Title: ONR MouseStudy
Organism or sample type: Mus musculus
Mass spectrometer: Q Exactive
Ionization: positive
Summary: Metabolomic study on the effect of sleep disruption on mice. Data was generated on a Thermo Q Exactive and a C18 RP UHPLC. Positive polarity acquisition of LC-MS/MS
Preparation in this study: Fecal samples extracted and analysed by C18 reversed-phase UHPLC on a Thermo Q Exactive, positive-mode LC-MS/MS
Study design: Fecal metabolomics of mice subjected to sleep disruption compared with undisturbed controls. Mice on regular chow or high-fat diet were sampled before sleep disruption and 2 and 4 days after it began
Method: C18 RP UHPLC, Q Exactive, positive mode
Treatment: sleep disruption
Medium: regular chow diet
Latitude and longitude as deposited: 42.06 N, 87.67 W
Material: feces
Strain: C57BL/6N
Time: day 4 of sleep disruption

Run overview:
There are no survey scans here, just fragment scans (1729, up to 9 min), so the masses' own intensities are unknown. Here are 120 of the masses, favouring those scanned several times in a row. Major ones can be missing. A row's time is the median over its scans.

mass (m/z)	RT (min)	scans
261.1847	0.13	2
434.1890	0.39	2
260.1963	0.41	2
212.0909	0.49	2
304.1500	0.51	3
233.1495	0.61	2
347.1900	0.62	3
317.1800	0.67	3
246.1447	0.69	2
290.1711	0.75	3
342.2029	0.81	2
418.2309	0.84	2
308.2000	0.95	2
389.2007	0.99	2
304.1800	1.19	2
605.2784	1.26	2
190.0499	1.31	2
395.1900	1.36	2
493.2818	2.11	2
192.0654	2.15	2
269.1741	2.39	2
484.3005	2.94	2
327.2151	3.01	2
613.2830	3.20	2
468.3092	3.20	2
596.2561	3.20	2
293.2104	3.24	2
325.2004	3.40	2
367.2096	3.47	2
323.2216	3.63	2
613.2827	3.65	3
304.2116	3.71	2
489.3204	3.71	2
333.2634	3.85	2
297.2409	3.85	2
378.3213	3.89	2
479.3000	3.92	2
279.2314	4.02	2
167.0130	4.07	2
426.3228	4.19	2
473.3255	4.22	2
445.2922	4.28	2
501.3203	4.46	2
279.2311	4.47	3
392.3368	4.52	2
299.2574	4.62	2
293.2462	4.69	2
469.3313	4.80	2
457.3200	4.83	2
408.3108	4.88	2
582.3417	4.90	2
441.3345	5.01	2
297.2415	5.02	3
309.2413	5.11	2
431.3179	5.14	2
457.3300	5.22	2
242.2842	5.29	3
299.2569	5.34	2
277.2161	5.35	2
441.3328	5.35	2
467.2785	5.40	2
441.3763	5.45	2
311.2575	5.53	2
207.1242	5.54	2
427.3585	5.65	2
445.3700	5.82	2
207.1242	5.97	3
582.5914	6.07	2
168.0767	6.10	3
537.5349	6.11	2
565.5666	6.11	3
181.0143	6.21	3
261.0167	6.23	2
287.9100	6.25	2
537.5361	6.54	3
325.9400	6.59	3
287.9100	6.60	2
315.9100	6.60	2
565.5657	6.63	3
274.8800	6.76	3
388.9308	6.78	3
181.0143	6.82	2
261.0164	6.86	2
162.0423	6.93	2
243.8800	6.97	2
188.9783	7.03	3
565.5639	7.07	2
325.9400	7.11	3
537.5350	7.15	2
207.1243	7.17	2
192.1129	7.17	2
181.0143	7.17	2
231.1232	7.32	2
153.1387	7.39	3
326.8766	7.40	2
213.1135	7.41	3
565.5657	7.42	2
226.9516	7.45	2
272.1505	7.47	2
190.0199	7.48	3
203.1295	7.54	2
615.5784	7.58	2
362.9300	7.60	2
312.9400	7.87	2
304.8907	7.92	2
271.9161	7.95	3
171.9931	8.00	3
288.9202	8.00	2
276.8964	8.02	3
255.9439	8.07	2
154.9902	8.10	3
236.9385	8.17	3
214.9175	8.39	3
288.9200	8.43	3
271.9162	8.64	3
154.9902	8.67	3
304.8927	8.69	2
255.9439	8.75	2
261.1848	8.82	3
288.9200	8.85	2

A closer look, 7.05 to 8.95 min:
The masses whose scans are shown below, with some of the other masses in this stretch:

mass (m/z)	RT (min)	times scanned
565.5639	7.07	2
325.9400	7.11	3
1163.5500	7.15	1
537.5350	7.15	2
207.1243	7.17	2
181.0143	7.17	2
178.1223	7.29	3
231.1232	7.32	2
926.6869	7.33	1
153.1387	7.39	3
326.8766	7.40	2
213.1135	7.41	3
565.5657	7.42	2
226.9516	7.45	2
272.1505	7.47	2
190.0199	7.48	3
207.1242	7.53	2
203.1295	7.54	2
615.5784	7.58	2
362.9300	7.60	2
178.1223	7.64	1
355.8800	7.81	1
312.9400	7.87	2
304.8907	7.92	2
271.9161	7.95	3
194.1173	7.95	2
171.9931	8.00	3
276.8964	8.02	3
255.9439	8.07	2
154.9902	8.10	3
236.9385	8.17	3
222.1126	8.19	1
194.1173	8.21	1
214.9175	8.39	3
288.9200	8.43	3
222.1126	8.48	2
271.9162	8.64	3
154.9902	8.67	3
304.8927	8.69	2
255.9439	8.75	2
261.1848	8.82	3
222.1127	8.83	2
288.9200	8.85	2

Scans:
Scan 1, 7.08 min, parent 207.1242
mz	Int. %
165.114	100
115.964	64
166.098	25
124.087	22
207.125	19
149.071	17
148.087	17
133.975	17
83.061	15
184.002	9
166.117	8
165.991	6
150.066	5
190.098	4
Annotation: Composition C10H15N4O+; not identified further. (p = 0.95).
Annotated peaks: 207.125: C10H15N4O+ (precursor); 190.098: C10H12N3O+; 166.098: C8H12N3O+; 165.114: C8H13N4+; 150.066: C7H8N3O+; 149.071: C8H9N2O+; 148.087: C8H10N3+; 124.087: C6H10N3+; 83.061: C4H7N2+

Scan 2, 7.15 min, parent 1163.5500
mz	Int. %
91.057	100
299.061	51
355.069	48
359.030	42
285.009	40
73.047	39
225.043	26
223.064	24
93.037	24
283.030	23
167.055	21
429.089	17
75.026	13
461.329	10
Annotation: Likely siloxane background ion. (p = 0.95)

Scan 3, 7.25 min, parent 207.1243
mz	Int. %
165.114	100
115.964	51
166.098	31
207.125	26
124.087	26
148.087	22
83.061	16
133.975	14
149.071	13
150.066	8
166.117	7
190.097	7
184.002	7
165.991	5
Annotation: Composition C10H15N4O+; not identified further. (p = 0.95).
Annotated peaks: 207.125: C10H15N4O+ (precursor); 190.097: C10H12N3O+; 166.098: C8H12N3O+; 165.114: C8H13N4+; 150.066: C7H8N3O+; 149.071: C8H9N2O+; 148.087: C8H10N3+; 124.087: C6H10N3+; 83.061: C4H7N2+

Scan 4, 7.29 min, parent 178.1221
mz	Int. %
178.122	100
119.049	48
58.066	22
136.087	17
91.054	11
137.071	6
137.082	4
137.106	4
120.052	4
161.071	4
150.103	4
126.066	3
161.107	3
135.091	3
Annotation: Composition C11H16NO+; not identified further. (p = 1.00).
Structure candidates for C11H16NO [M]+, most likely first: 0.08 (2-formylphenyl)methyl-trimethylazanium, C[N+](C)(C)Cc1ccccc1C=O; 0.05 (3-formylphenyl)methyl-trimethylazanium, C[N+](C)(C)Cc1cccc(C=O)c1; 0.87 none of these
Annotated peaks: 178.122: C11H16NO+ (precursor); 119.049: C8H7O+; 91.054: C7H7+; 58.066: C3H8N+

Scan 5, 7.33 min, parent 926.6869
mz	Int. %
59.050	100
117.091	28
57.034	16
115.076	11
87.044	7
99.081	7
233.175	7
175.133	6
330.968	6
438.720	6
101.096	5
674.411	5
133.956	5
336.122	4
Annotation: Small ions: 87.044 C4H7O2+, 59.050 C3H7O+, 57.034 C3H5O+.

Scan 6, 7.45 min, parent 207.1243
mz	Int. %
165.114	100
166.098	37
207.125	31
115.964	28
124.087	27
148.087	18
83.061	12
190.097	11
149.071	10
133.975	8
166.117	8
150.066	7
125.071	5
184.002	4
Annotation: Composition C10H15N4O+; not identified further. (p = 0.95).
Annotated peaks: 207.125: C10H15N4O+ (precursor); 190.097: C10H12N3O+; 166.098: C8H12N3O+; 165.114: C8H13N4+; 150.066: C7H8N3O+; 149.071: C8H9N2O+; 148.087: C8H10N3+; 125.071: C6H9N2O+; 124.087: C6H10N3+; 83.061: C4H7N2+

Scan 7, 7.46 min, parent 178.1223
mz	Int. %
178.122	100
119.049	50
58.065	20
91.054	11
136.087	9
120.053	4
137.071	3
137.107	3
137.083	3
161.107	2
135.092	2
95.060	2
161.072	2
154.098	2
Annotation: Composition C11H16NO+; not identified further. (p = 1.00).
Structure candidates for C11H16NO [M]+, most likely first: 0.08 (2-formylphenyl)methyl-trimethylazanium, C[N+](C)(C)Cc1ccccc1C=O; 0.05 (3-formylphenyl)methyl-trimethylazanium, C[N+](C)(C)Cc1cccc(C=O)c1; 0.87 none of these
Annotated peaks: 178.122: C11H16NO+ (precursor); 119.049: C8H7O+; 91.054: C7H7+; 58.065: C3H8N+

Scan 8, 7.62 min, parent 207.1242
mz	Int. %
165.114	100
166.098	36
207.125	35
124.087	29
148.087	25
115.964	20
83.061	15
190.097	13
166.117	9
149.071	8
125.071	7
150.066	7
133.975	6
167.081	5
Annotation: Composition C10H15N4O+; not identified further. (p = 1.00).
Annotated peaks: 207.125: C10H15N4O+ (precursor); 190.097: C10H12N3O+; 166.098: C8H12N3O+; 165.114: C8H13N4+; 150.066: C7H8N3O+; 149.071: C8H9N2O+; 148.087: C8H10N3+; 125.071: C6H9N2O+; 124.087: C6H10N3+; 83.061: C4H7N2+

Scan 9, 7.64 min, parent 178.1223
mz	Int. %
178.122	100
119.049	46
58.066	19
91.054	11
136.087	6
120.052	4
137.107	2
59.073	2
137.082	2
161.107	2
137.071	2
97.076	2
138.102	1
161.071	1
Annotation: Composition C11H16NO+; not identified further. (p = 1.00).
Structure candidates for C11H16NO [M]+, most likely first: 0.08 (2-formylphenyl)methyl-trimethylazanium, C[N+](C)(C)Cc1ccccc1C=O; 0.05 (3-formylphenyl)methyl-trimethylazanium, C[N+](C)(C)Cc1cccc(C=O)c1; 0.87 none of these
Annotated peaks: 178.122: C11H16NO+ (precursor); 119.049: C8H7O+; 91.054: C7H7+; 58.066: C3H8N+

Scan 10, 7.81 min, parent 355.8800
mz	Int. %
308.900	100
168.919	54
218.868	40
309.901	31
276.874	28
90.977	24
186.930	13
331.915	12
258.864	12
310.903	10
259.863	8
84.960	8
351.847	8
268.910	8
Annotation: Likely inorganic or metal-containing ion. (p = 0.80)

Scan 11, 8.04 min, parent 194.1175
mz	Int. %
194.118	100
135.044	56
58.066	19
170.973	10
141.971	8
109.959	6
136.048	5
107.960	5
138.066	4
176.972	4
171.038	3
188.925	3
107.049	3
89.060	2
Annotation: Composition C11H16NO2+; not identified further. (p = 0.99).
Structure candidates, most likely first: 0.06 4-[2-(methylamino)propyl]benzoic acid, CNC(C)Cc1ccc(C(=O)O)cc1 as [M+H]+; 0.06 3,4-Methylenedioxy-N-methylamphetamine (MDMA), CNC(C)Cc1ccc2c(c1)OCO2 as [M+H]+; 0.05 (4-carboxyphenyl)methyl-trimethylazanium, C[N+](C)(C)Cc1ccc(C(=O)O)cc1 as [M]+; 0.83 none of these
Annotated peaks: 194.118: C11H16NO2+ (precursor); 135.044: C8H7O2+; 107.049: C7H7O+; 58.066: C3H8N+

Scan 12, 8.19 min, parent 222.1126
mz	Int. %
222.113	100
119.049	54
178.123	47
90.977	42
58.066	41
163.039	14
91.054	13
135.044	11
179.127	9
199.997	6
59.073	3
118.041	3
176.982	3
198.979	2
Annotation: Composition C12H16NO3+; not identified further. (p = 1.00).
Structure candidates for C12H16NO3 [M]+, most likely first: 0.09 C[N+](C)(C)CC(=O)c1ccc(C(=O)O)cc1 (in silico); 0.07 C[N+](C)(C)C(C(=O)O)C(=O)c1ccccc1 (in silico); 0.84 none of these
Annotated peaks: 222.113: C12H16NO3+ (precursor); 178.123: C11H16NO+; 163.039: C9H7O3+; 135.044: C8H7O2+; 119.049: C8H7O+; 91.054: C7H7+; 58.066: C3H8N+

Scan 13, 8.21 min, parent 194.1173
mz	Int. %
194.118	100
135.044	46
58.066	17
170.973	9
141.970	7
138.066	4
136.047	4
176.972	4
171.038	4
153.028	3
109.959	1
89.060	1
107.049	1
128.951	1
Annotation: Composition C11H16NO2+; not identified further. (p = 0.99).
Structure candidates, most likely first: 0.06 4-[2-(methylamino)propyl]benzoic acid, CNC(C)Cc1ccc(C(=O)O)cc1 as [M+H]+; 0.06 3,4-Methylenedioxy-N-methylamphetamine (MDMA), CNC(C)Cc1ccc2c(c1)OCO2 as [M+H]+; 0.05 (4-carboxyphenyl)methyl-trimethylazanium, C[N+](C)(C)Cc1ccc(C(=O)O)cc1 as [M]+; 0.83 none of these
Annotated peaks: 194.118: C11H16NO2+ (precursor); 135.044: C8H7O2+; 58.066: C3H8N+

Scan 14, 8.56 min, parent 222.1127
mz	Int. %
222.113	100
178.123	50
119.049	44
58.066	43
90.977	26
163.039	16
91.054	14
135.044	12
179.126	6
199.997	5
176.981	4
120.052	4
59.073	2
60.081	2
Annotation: Composition C12H16NO3+; not identified further. (p = 1.00).
Structure candidates for C12H16NO3 [M]+, most likely first: 0.09 C[N+](C)(C)CC(=O)c1ccc(C(=O)O)cc1 (in silico); 0.07 C[N+](C)(C)C(C(=O)O)C(=O)c1ccccc1 (in silico); 0.84 none of these
Annotated peaks: 222.113: C12H16NO3+ (precursor); 178.123: C11H16NO+; 163.039: C9H7O3+; 135.044: C8H7O2+; 119.049: C8H7O+; 91.054: C7H7+; 60.081: C3H10N+; 58.066: C3H8N+

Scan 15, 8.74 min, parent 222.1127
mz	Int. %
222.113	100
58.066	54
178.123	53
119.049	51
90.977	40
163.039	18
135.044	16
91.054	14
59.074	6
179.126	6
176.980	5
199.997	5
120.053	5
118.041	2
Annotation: Composition C12H16NO3+; not identified further. (p = 1.00).
Structure candidates for C12H16NO3 [M]+, most likely first: 0.09 C[N+](C)(C)CC(=O)c1ccc(C(=O)O)cc1 (in silico); 0.07 C[N+](C)(C)C(C(=O)O)C(=O)c1ccccc1 (in silico); 0.84 none of these
Annotated peaks: 222.113: C12H16NO3+ (precursor); 178.123: C11H16NO+; 163.039: C9H7O3+; 135.044: C8H7O2+; 119.049: C8H7O+; 91.054: C7H7+; 58.066: C3H8N+

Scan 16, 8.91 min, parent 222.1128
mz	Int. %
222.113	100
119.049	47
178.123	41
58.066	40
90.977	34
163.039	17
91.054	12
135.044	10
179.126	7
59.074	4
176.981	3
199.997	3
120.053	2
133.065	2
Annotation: Composition C12H16NO3+; not identified further. (p = 1.00).
Structure candidates for C12H16NO3 [M]+, most likely first: 0.09 C[N+](C)(C)CC(=O)c1ccc(C(=O)O)cc1 (in silico); 0.07 C[N+](C)(C)C(C(=O)O)C(=O)c1ccccc1 (in silico); 0.84 none of these
Annotated peaks: 222.113: C12H16NO3+ (precursor); 178.123: C11H16NO+; 163.039: C9H7O3+; 135.044: C8H7O2+; 133.065: C9H9O+; 119.049: C8H7O+; 91.054: C7H7+; 58.066: C3H8N+

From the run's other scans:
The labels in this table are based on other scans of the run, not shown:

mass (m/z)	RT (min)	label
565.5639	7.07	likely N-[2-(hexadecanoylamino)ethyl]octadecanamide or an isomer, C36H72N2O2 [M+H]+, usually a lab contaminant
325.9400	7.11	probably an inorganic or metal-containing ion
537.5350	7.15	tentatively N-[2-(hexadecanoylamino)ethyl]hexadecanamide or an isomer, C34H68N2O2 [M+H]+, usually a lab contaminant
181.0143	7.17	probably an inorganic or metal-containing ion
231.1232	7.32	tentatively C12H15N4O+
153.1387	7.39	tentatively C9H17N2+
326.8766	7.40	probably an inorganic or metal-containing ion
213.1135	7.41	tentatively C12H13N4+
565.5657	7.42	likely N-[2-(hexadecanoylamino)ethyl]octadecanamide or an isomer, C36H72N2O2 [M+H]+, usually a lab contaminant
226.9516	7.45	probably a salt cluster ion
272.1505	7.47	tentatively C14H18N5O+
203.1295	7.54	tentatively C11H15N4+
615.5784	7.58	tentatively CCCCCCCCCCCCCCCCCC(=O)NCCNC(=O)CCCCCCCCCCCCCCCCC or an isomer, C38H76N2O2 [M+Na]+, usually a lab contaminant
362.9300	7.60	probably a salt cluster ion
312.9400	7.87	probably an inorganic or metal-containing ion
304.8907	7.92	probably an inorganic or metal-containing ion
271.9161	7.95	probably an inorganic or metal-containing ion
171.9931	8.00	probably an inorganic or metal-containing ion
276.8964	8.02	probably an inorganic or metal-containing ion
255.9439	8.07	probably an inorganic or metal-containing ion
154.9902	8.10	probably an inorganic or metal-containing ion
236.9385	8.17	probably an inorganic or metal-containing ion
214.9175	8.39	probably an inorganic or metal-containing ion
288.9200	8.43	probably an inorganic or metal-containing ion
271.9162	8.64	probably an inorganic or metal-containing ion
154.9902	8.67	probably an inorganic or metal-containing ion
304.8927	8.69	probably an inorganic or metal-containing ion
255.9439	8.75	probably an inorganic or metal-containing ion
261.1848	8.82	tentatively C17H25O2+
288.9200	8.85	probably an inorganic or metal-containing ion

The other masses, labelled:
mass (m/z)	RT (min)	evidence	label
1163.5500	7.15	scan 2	probably a siloxane background ion
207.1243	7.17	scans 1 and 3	C10H15N4O+
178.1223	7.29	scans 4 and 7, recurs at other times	C11H16NO+ (perhaps background, or a peak's tail)
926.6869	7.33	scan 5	unknown
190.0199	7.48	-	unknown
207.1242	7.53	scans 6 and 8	C10H15N4O+
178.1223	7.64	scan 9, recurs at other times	C11H16NO+ (perhaps background, or a peak's tail)
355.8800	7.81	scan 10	probably an inorganic or metal-containing ion
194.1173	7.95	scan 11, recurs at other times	C11H16NO2+ (perhaps background, or a peak's tail)
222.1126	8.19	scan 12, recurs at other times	C12H16NO3+ (perhaps background, or a peak's tail)
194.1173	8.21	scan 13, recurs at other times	C11H16NO2+ (perhaps background, or a peak's tail)
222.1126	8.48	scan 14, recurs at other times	C12H16NO3+ (perhaps background, or a peak's tail)
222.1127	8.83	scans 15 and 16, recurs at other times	C12H16NO3+ (perhaps background, or a peak's tail)